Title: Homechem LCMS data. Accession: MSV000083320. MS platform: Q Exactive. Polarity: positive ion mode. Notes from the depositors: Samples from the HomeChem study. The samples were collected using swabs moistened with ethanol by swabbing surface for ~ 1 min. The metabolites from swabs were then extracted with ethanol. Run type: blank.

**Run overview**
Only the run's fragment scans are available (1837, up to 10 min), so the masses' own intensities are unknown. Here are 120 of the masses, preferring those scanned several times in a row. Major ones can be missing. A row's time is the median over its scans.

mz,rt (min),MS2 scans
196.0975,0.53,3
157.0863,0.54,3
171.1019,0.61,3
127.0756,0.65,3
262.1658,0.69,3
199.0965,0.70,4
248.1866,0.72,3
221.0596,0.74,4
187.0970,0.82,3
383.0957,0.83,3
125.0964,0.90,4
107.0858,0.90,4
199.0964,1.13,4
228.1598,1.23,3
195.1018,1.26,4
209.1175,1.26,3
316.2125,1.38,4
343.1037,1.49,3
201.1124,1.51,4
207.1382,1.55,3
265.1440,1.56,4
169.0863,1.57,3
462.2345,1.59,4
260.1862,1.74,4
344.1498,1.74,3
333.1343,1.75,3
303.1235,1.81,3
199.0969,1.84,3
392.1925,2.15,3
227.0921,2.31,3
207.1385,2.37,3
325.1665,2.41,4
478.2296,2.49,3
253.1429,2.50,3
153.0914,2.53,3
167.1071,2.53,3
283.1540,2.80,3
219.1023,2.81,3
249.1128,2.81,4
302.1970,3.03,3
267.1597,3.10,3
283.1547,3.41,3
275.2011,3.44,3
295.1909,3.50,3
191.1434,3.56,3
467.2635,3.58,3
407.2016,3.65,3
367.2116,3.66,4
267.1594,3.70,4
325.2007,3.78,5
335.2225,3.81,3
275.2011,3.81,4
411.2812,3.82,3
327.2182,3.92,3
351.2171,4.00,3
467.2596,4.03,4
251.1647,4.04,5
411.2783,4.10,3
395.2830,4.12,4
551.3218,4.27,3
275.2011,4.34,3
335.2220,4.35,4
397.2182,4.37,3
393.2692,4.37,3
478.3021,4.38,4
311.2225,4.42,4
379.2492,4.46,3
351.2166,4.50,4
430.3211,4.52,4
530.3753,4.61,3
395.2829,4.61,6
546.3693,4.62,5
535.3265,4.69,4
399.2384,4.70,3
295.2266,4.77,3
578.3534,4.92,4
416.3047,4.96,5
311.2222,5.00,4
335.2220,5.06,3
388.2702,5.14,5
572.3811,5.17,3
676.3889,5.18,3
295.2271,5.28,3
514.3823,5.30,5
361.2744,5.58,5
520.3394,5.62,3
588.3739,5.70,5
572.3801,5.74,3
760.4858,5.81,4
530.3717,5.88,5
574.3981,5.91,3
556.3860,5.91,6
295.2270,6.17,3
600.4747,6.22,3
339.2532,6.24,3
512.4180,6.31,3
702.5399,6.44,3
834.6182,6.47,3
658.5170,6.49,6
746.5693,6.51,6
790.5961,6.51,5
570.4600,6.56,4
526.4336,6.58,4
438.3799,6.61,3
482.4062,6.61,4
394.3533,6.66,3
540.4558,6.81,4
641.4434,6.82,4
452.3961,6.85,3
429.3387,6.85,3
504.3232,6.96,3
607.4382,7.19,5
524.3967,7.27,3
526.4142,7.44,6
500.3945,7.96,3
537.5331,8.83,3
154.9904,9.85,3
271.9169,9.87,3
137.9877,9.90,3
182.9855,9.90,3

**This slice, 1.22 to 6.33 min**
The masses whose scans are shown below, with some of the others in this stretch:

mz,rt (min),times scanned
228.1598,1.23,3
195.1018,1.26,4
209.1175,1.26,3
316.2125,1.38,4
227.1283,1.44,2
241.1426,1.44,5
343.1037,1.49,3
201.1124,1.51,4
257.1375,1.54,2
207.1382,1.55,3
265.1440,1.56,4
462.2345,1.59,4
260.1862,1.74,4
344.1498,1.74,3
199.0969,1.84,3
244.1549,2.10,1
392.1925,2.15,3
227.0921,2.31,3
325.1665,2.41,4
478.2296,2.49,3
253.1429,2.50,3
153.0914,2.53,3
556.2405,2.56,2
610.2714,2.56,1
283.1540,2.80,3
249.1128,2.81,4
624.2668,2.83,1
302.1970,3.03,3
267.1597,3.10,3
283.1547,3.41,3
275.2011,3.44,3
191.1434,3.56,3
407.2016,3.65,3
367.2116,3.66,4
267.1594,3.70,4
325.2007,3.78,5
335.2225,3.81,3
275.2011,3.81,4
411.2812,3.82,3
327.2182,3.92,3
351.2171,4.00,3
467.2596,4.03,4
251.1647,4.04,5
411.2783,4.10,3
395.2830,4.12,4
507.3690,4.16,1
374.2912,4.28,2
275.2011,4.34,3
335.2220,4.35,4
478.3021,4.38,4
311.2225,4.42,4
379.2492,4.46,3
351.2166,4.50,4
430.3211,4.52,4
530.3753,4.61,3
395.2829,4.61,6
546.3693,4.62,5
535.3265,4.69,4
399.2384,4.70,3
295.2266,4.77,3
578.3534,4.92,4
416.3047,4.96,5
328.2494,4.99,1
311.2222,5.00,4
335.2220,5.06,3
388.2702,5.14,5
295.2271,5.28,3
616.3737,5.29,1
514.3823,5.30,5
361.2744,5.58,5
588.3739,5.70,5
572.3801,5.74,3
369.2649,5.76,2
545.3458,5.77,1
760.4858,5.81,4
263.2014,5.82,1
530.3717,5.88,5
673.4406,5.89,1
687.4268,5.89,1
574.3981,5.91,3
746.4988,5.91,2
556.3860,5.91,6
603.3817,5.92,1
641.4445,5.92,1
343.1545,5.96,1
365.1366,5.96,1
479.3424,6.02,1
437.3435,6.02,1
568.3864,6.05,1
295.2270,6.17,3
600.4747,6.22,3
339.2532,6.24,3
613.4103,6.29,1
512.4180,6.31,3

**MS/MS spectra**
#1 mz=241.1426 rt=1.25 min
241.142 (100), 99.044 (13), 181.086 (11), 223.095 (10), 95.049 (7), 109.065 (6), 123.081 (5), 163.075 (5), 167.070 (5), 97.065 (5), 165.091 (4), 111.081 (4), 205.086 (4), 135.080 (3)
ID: Low-mass fragments fit 111.081 C7H11O+, 109.065 C7H9O+, 99.044 C5H7O2+, 97.065 C6H9O+.

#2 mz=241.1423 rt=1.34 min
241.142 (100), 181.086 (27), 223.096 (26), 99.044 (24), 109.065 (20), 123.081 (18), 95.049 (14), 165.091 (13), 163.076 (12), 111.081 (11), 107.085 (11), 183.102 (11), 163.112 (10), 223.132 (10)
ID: Mass differences fit H2O to 223.132. Low-mass fragments fit 111.081 C7H11O+, 109.065 C7H9O+, 107.085 C8H11+, 95.049 C6H7O+.

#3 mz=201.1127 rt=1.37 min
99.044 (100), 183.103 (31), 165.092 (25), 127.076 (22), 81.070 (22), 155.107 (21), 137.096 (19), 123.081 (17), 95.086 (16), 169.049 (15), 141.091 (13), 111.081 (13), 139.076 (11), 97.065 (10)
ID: Ion C10H17O4+, likely [M+H]+ of C10H16O4; structure open. (p = 0.89).
Peak assignments: 165.092 C10H13O2+ | 155.107 C9H15O2+ | 141.091 C8H13O2+ | 139.076 C8H11O2+ | 137.096 C9H13O+ | 127.076 C7H11O2+ | 111.081 C7H11O+ | 99.044 C5H7O2+ | 97.065 C6H9O+ | 95.086 C7H11+ | 81.070 C6H9+
Structure candidates for C10H16O4 [M+H]+, most likely first: 6,9-dioxo-decanoic acid, CC(=O)CCC(=O)CCCCC(=O)O: 0.31 | none of these: 0.69

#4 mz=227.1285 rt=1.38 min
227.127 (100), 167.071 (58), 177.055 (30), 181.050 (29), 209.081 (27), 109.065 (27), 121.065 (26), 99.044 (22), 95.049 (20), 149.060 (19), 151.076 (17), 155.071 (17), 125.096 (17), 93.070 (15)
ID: Ion C12H19O4+, likely [M+H]+ of C12H18O4; structure open. (p = 0.90).
Peak assignments: 227.127 C12H19O4+ precursor | 167.071 C9H11O3+ | 155.071 C8H11O3+ | 151.076 C9H11O2+ | 149.060 C9H9O2+ | 121.065 C8H9O+ | 109.065 C7H9O+ | 99.044 C5H7O2+ | 95.049 C6H7O+ | 93.070 C7H9+

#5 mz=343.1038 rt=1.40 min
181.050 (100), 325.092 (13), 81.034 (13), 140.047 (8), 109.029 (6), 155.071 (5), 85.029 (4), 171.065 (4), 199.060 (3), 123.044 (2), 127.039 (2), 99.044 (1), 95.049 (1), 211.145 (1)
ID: Tentatively COc1cc(C(=O)OCC2OC(O)C(O)C(O)C2O)cc(OC)c1O or a related isomer (C15H20O10, [M+H-H2O]+). (p = 0.59). Class: Tannins.
Peak assignments: 325.092 C15H17O8+ | 181.050 C9H9O4+ | 155.071 C8H11O3+ | 109.029 C6H5O2+ | 81.034 C5H5O+

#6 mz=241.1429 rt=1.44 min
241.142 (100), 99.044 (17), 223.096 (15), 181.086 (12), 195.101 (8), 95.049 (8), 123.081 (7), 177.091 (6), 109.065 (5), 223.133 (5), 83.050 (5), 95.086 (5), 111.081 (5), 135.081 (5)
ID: Mass differences fit H2O to 223.133, C2H6O to 195.101, C6H10O4 to 95.086. Low-mass fragments fit 111.081 C7H11O+, 109.065 C7H9O+, 99.044 C5H7O2+, 95.086 C7H11+, 83.050 C5H7O+.

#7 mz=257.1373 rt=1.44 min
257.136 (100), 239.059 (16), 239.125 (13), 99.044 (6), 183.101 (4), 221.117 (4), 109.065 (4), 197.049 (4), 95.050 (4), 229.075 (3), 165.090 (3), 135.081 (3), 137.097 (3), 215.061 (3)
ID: Tentative composition C11H22NaO5+.

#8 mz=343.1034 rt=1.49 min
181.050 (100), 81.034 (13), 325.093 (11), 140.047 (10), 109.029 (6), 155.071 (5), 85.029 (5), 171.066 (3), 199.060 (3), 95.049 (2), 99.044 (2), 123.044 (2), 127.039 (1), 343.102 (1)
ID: Tentatively COc1cc(C(=O)OCC2OC(O)C(O)C(O)C2O)cc(OC)c1O or a related isomer (C15H20O10, [M+H-H2O]+). (p = 0.59). Class: Tannins.
Peak assignments: 343.102 C15H19O9+ precursor | 325.093 C15H17O8+ | 181.050 C9H9O4+ | 155.071 C8H11O3+ | 109.029 C6H5O2+ | 85.029 C4H5O2+ | 81.034 C5H5O+

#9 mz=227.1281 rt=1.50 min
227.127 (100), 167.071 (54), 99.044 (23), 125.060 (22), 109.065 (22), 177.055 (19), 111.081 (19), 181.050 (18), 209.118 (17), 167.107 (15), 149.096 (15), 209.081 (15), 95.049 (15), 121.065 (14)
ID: Ion formula C12H19O4+; adduct and structure open. This scan alone may not settle the call. (p = 0.91).
Peak assignments: 227.127 C12H19O4+ precursor | 209.118 C12H17O3+ | 167.107 C10H15O2+ | 167.071 C9H11O3+ | 125.060 C7H9O2+ | 121.065 C8H9O+ | 111.081 C7H11O+ | 109.065 C7H9O+ | 99.044 C5H7O2+ | 95.049 C6H7O+

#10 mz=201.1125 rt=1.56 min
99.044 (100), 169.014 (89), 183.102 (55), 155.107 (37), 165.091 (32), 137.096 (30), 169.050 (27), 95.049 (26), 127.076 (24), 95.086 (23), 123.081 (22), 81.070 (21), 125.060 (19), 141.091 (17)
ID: Ion C10H17O4+, likely [M+H]+ of C10H16O4; structure open. (p = 0.88).
Peak assignments: 183.102 C10H15O3+ | 165.091 C10H13O2+ | 155.107 C9H15O2+ | 141.091 C8H13O2+ | 137.096 C9H13O+ | 127.076 C7H11O2+ | 125.060 C7H9O2+ | 99.044 C5H7O2+ | 95.086 C7H11+ | 95.049 C6H7O+ | 81.070 C6H9+
Structure candidates for C10H16O4 [M+H]+, most likely first: 6,9-dioxo-decanoic acid, CC(=O)CCC(=O)CCCCC(=O)O: 0.31 | none of these: 0.69

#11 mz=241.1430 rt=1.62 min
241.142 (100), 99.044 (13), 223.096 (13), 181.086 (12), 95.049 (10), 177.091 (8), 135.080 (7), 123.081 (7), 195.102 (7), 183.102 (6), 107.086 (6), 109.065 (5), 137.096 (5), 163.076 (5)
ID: Mass differences fit C2H6O to 195.102. Low-mass fragments fit 109.065 C7H9O+, 107.086 C8H11+, 99.044 C5H7O2+.

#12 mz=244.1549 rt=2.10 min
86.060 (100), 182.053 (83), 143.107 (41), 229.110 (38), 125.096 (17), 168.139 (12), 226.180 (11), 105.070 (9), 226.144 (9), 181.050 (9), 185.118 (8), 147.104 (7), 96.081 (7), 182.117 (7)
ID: Ion formula C12H22NO4+; adduct and structure open. This ion alone may not settle the call. (p = 0.90).
Peak assignments: 226.144 C12H20NO3+ | 185.118 C10H17O3+ | 182.117 C10H16NO2+ | 168.139 C10H18NO+ | 143.107 C8H15O2+ | 105.070 C8H9+ | 96.081 C6H10N+ | 86.060 C4H8NO+

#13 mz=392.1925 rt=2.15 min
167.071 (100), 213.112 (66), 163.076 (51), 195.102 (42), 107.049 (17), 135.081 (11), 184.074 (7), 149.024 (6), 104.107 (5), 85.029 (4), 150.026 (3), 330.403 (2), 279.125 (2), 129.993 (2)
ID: Ion formula C17H30NO9+; adduct and structure open. (p = 1.00). Class: Organooxygen compounds.
Peak assignments: 213.112 C11H17O4+ | 195.102 C11H15O3+ | 167.071 C9H11O3+ | 163.076 C10H11O2+ | 149.024 C8H5O3+ | 107.049 C7H7O+

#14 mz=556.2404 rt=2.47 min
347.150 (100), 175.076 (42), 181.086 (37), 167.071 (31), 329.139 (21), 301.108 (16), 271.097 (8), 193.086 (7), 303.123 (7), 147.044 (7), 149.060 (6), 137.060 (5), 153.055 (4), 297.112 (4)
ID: Level 3: related to the [M+NH4]+ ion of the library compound, COc1ccc(C2Oc3c(OC)cc(CCCO)cc3C2COC2OC(CO)C(O)C(O)C2O)cc1OC, with +O -CH2 (+1.9793 Da). That gives C26H34O12 ([M+NH4]+). The link is tentative.
Peak assignments: 347.150 C19H23O6+ | 329.139 C19H21O5+ | 303.123 C17H19O5+ | 301.108 C17H17O5+ | 297.112 C18H17O4+ | 271.097 C16H15O4+ | 175.076 C11H11O2+ | 167.071 C9H11O3+ | 153.055 C8H9O3+ | 137.060 C8H9O2+

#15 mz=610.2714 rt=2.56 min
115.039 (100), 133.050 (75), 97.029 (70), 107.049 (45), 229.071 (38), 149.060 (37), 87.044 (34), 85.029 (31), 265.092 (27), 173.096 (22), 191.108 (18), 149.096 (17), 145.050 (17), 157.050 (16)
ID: Ion C26H44NO15+, likely [M+NH4]+ of C26H40O15; structure open. (p = 1.00).
Peak assignments: 265.092 C10H17O8+ | 229.071 C10H13O6+ | 191.108 C12H15O2+ | 173.096 C12H13O+ | 157.050 C7H9O4+ | 149.060 C9H9O2+ | 145.050 C6H9O4+ | 133.050 C5H9O4+ | 115.039 C5H7O3+ | 107.049 C7H7O+ | 97.029 C5H5O2+ | 87.044 C4H7O2+ | 85.029 C4H5O2+

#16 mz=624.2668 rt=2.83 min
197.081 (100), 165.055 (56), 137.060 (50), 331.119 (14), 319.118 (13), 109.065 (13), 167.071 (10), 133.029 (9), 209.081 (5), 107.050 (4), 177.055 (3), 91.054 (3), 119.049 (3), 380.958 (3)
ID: Ion C30H42NO13+, likely [M+NH4]+ of C30H38O13; structure open. (p = 0.99). Class: Dibenzylbutane lignans.
Peak assignments: 331.119 C18H19O6+ | 319.118 C17H19O6+ | 209.081 C11H13O4+ | 197.081 C10H13O4+ | 167.071 C9H11O3+ | 165.055 C9H9O3+ | 137.060 C8H9O2+ | 133.029 C8H5O2+ | 109.065 C7H9O+

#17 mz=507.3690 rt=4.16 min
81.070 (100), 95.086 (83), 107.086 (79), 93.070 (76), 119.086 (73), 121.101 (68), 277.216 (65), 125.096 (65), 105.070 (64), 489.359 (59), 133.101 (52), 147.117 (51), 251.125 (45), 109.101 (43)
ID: Ion formula C30H51O6+; adduct and structure open. (p = 0.96).
Peak assignments: 489.359 C30H49O5+ | 277.216 C18H29O2+ | 119.086 C9H11+ | 109.101 C8H13+ | 107.086 C8H11+ | 105.070 C8H9+ | 95.086 C7H11+ | 93.070 C7H9+ | 81.070 C6H9+

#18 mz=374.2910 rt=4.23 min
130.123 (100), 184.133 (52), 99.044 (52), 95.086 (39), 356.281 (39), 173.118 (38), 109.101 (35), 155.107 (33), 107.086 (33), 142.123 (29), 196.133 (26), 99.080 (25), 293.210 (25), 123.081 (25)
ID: Tentative composition C20H40NO5+. This scan alone may not settle the call. (p = 0.76).
Peak assignments: 356.281 C20H38NO4+ | 196.133 C11H18NO2+ | 184.133 C10H18NO2+ | 173.118 C9H17O3+ | 155.107 C9H15O2+ | 142.123 C8H16NO+ | 130.123 C7H16NO+ | 109.101 C8H13+ | 107.086 C8H11+ | 99.080 C6H11O+ | 99.044 C5H7O2+ | 95.086 C7H11+

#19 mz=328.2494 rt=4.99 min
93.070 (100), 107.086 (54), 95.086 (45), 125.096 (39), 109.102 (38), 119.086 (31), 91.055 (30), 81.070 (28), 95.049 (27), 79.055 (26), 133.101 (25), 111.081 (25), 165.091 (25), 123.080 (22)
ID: Ion formula C18H34NO4+; adduct and structure open. (p = 1.00).
Peak assignments: 165.091 C10H13O2+ | 119.086 C9H11+ | 111.081 C7H11O+ | 109.102 C8H13+ | 107.086 C8H11+ | 95.086 C7H11+ | 95.049 C6H7O+ | 93.070 C7H9+ | 91.055 C7H7+ | 81.070 C6H9+ | 79.055 C6H7+

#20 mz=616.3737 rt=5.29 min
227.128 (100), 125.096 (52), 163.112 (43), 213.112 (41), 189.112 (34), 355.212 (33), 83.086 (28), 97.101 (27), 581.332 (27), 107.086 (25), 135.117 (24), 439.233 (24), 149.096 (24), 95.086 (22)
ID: Low-mass fragments fit 135.117 C10H15+, 107.086 C8H11+, 97.101 C7H13+, 95.086 C7H11+, 83.086 C6H11+.

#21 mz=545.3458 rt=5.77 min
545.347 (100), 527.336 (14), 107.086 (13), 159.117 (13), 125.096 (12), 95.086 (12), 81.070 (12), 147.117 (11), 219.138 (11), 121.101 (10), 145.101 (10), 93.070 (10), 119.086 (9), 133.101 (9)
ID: Ion C30H50NaO7+, likely [M+Na]+ of C30H50O7; structure open. (p = 0.92).
Peak assignments: 545.347 C30H50NaO7+ precursor | 527.336 C30H48NaO6+ | 219.138 C14H19O2+ | 159.117 C12H15+ | 119.086 C9H11+ | 107.086 C8H11+ | 95.086 C7H11+ | 93.070 C7H9+ | 81.070 C6H9+

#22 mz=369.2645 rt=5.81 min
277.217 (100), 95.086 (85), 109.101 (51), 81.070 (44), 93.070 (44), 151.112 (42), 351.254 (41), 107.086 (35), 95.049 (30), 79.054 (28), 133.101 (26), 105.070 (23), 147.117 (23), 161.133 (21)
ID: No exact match. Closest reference: MG 18:3 ([M+H]+ 353.2686), shifted by +15.9949 (+O). Likely C21H36O5, observed as [M+H]+. The formula is firmer than the structure.
Peak assignments: 277.217 C18H29O2+ | 161.133 C12H17+ | 151.112 C10H15O+ | 109.101 C8H13+ | 107.086 C8H11+ | 105.070 C8H9+ | 95.086 C7H11+ | 95.049 C6H7O+ | 93.070 C7H9+ | 81.070 C6H9+ | 79.054 C6H7+

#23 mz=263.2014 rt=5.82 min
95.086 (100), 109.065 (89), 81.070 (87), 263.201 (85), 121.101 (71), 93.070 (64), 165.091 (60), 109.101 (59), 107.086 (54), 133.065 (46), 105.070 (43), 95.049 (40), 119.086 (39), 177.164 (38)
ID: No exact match. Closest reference: b-Caryophyllene oxide, C=C1CCC2OC2(C)CCC2C1CC2(C)C ([M+H]+ 221.1900), shifted by +42.0106 (+C2H2O). So [M+H]+ of C17H26O2. The formula is firmer than the structure.
Peak assignments: 263.201 C17H27O2+ precursor | 177.164 C13H21+ | 165.091 C10H13O2+ | 133.065 C9H9O+ | 119.086 C9H11+ | 109.101 C8H13+ | 109.065 C7H9O+ | 107.086 C8H11+ | 105.070 C8H9+ | 95.086 C7H11+ | 95.049 C6H7O+ | 93.070 C7H9+ | 81.070 C6H9+

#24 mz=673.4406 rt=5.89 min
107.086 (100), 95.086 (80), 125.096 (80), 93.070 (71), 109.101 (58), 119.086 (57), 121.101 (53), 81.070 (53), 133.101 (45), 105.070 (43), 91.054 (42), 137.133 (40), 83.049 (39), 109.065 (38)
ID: Low-mass fragments fit 137.133 C10H17+, 119.086 C9H11+, 109.101 C8H13+, 107.086 C8H11+, 105.070 C8H9+, 95.086 C7H11+, 93.070 C7H9+, 91.054 C7H7+, 83.049 C5H7O+, 81.070 C6H9+. Formula candidates: C33H61N4O10+, score 0.08.

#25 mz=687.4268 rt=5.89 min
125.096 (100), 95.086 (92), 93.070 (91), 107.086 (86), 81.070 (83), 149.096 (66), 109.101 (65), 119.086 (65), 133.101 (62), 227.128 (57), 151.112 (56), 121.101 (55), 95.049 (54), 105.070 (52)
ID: Formula candidates: C43H59O7+, score 0.76; C31H63N2O14+, score 0.11. Top candidate: [M+H]+ of C43H58O7. Under C43H59O7+: peaks explained: 227.128 C12H19O4+, 151.112 C10H15O+, 119.086 C9H11+, 109.101 C8H13+, 107.086 C8H11+, 105.070 C8H9+, 95.086 C7H11+, 95.049 C6H7O+, 93.070 C7H9+, 81.070 C6H9+. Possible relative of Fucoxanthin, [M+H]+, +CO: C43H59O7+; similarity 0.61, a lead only.

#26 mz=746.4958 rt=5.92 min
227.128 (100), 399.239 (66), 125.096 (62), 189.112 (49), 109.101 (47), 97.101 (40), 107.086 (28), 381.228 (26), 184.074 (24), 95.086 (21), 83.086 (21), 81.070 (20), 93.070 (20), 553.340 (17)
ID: Low-mass fragments fit 109.101 C8H13+, 107.086 C8H11+, 97.101 C7H13+, 95.086 C7H11+, 93.070 C7H9+, 83.086 C6H11+, 81.070 C6H9+. Formula candidates: C39H73NO10P+, score 0.23.

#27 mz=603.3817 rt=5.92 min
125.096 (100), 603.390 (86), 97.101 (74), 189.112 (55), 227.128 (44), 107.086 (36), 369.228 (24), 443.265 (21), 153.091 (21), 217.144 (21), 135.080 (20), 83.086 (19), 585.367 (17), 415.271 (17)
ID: Low-mass fragments fit 107.086 C8H11+, 97.101 C7H13+, 83.086 C6H11+.

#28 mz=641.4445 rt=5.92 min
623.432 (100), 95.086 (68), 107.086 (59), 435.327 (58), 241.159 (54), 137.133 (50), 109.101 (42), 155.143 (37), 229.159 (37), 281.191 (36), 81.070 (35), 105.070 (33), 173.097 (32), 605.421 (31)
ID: Tentative composition C39H61O7+. This ion alone may not settle the call. (p = 0.75).
Peak assignments: 623.432 C39H59O6+ | 605.421 C39H57O5+ | 435.327 C30H43O2+ | 281.191 C20H25O+ | 241.159 C17H21O+ | 229.159 C16H21O+ | 173.097 C12H13O+ | 155.143 C10H19O+ | 137.133 C10H17+ | 109.101 C8H13+ | 107.086 C8H11+ | 105.070 C8H9+ | 95.086 C7H11+ | 81.070 C6H9+

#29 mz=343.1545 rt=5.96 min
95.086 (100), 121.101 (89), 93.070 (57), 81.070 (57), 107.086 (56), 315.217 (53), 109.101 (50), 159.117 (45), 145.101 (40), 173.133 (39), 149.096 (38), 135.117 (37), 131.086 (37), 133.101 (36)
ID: Ion formula C20H23O5+; adduct and structure open. (p = 0.95).
Peak assignments: 173.133 C13H17+ | 159.117 C12H15+ | 135.117 C10H15+ | 109.101 C8H13+ | 107.086 C8H11+ | 95.086 C7H11+ | 93.070 C7H9+ | 81.070 C6H9+

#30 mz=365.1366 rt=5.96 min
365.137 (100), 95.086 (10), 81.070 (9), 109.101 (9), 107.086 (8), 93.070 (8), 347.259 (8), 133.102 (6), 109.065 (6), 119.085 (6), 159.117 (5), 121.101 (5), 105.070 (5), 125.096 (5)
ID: Ion formula C20H22NaO5+; adduct and structure open. This ion alone may not settle the call. (p = 0.93).
Peak assignments: 365.137 C20H22NaO5+ precursor | 159.117 C12H15+ | 119.085 C9H11+ | 109.101 C8H13+ | 109.065 C7H9O+ | 107.086 C8H11+ | 105.070 C8H9+ | 95.086 C7H11+ | 93.070 C7H9+ | 81.070 C6H9+

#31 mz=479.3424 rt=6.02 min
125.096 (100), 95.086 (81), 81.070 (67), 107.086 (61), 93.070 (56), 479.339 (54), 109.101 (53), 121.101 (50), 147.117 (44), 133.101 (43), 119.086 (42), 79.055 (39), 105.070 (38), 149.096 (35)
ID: Low-mass fragments fit 119.086 C9H11+, 109.101 C8H13+, 107.086 C8H11+, 105.070 C8H9+, 95.086 C7H11+, 93.070 C7H9+, 81.070 C6H9+, 79.055 C6H7+.

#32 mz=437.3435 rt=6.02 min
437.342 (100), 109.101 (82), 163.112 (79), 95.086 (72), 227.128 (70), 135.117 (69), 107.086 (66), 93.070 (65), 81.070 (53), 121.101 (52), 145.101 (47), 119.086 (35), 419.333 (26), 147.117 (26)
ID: Ion formula C30H45O2+; adduct and structure open. (p = 1.00).
Peak assignments: 437.342 C30H45O2+ precursor | 419.333 C30H43O+ | 163.112 C11H15O+ | 135.117 C10H15+ | 119.086 C9H11+ | 109.101 C8H13+ | 107.086 C8H11+ | 95.086 C7H11+ | 93.070 C7H9+ | 81.070 C6H9+

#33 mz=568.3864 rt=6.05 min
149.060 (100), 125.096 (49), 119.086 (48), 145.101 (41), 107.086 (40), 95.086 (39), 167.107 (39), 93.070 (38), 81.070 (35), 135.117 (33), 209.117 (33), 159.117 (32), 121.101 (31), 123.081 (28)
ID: Ion C31H54NO8+, likely [M+NH4]+ of C31H50O8; structure open. (p = 0.77).
Peak assignments: 209.117 C12H17O3+ | 167.107 C10H15O2+ | 159.117 C12H15+ | 149.060 C9H9O2+ | 135.117 C10H15+ | 119.086 C9H11+ | 107.086 C8H11+ | 95.086 C7H11+ | 93.070 C7H9+ | 81.070 C6H9+

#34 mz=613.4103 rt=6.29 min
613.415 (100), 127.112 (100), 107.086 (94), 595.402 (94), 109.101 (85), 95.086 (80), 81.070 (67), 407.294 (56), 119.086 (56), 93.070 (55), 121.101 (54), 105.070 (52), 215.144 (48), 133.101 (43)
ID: Ion formula C37H57O7+; adduct and structure open. (p = 0.99).
Peak assignments: 613.415 C37H57O7+ precursor | 595.402 C37H55O6+ | 407.294 C28H39O2+ | 215.144 C15H19O+ | 127.112 C8H15O+ | 119.086 C9H11+ | 109.101 C8H13+ | 107.086 C8H11+ | 105.070 C8H9+ | 95.086 C7H11+ | 93.070 C7H9+ | 81.070 C6H9+

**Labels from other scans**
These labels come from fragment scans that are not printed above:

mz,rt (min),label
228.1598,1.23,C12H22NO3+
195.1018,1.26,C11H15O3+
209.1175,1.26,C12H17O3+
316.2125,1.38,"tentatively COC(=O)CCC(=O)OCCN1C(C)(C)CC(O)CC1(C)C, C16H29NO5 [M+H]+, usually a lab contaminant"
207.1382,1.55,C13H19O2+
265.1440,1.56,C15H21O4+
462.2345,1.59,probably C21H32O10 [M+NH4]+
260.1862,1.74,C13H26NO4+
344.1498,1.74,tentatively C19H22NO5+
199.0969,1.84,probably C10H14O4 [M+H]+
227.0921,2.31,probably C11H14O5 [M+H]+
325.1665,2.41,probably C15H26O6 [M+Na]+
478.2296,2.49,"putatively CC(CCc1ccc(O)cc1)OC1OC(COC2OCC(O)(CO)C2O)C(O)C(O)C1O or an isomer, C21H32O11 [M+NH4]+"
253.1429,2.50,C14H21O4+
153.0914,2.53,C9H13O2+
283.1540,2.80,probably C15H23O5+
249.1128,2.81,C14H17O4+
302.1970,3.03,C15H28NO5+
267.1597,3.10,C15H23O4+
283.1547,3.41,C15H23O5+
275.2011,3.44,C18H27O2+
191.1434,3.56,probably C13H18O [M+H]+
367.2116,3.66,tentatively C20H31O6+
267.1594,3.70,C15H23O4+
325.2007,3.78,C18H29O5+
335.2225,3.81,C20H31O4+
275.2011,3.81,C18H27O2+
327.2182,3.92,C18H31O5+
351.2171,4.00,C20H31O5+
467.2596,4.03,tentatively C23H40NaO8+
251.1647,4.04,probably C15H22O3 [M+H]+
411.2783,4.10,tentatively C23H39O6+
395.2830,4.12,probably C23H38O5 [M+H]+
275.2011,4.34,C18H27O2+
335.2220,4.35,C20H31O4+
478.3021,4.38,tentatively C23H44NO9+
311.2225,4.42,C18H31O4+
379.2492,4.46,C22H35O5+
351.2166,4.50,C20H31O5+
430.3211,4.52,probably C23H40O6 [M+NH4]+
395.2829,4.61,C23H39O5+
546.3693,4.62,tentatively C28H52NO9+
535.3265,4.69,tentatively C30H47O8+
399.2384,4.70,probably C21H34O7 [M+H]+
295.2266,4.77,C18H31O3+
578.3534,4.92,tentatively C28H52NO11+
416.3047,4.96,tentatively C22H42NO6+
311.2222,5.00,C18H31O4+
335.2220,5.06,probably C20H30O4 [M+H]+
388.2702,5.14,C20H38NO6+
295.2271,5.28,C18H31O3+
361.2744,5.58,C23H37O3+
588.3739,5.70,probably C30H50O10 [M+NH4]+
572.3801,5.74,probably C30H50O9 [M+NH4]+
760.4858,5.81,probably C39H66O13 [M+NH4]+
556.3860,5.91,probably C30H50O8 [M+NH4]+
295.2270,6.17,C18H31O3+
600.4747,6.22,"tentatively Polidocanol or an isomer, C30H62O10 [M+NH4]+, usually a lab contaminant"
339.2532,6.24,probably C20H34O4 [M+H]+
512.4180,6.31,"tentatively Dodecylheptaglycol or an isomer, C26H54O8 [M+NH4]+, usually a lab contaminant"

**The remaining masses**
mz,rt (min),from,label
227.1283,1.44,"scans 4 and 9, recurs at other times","probably C12H18O4 [M+H]+ (perhaps background, or a peak's tail)"
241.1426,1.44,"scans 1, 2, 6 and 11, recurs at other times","unlabelled (perhaps background, or a peak's tail)"
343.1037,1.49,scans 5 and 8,"tentatively COc1cc(C(=O)OCC2OC(O)C(O)C(O)C2O)cc(OC)c1O or an isomer, C15H20O10 [M+H-H2O]+"
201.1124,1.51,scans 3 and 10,probably C10H16O4 [M+H]+
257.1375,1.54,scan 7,tentatively C11H22NaO5+
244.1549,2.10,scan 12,probably C12H22NO4+
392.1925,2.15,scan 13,C17H30NO9+
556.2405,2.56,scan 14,probably C26H34O12 [M+NH4]+
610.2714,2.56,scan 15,probably C26H40O15 [M+NH4]+
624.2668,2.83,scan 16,probably C30H38O13 [M+NH4]+
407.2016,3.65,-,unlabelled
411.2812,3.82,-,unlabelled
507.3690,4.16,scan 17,C30H51O6+
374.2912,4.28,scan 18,tentatively C20H40NO5+
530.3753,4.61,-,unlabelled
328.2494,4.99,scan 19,C18H34NO4+
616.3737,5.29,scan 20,unlabelled
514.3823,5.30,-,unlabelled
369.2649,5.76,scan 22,probably C21H36O5 [M+H]+
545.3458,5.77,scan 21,probably C30H50O7 [M+Na]+
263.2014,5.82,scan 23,probably C17H26O2 [M+H]+
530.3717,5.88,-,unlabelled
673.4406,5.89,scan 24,unlabelled
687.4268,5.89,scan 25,unlabelled
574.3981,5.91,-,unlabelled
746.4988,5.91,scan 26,unlabelled
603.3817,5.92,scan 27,unlabelled
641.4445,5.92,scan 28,tentatively C39H61O7+
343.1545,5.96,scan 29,C20H23O5+
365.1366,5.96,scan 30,probably C20H22NaO5+
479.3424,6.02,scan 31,unlabelled
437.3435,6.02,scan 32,C30H45O2+
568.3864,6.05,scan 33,probably C31H50O8 [M+NH4]+
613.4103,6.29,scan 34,C37H57O7+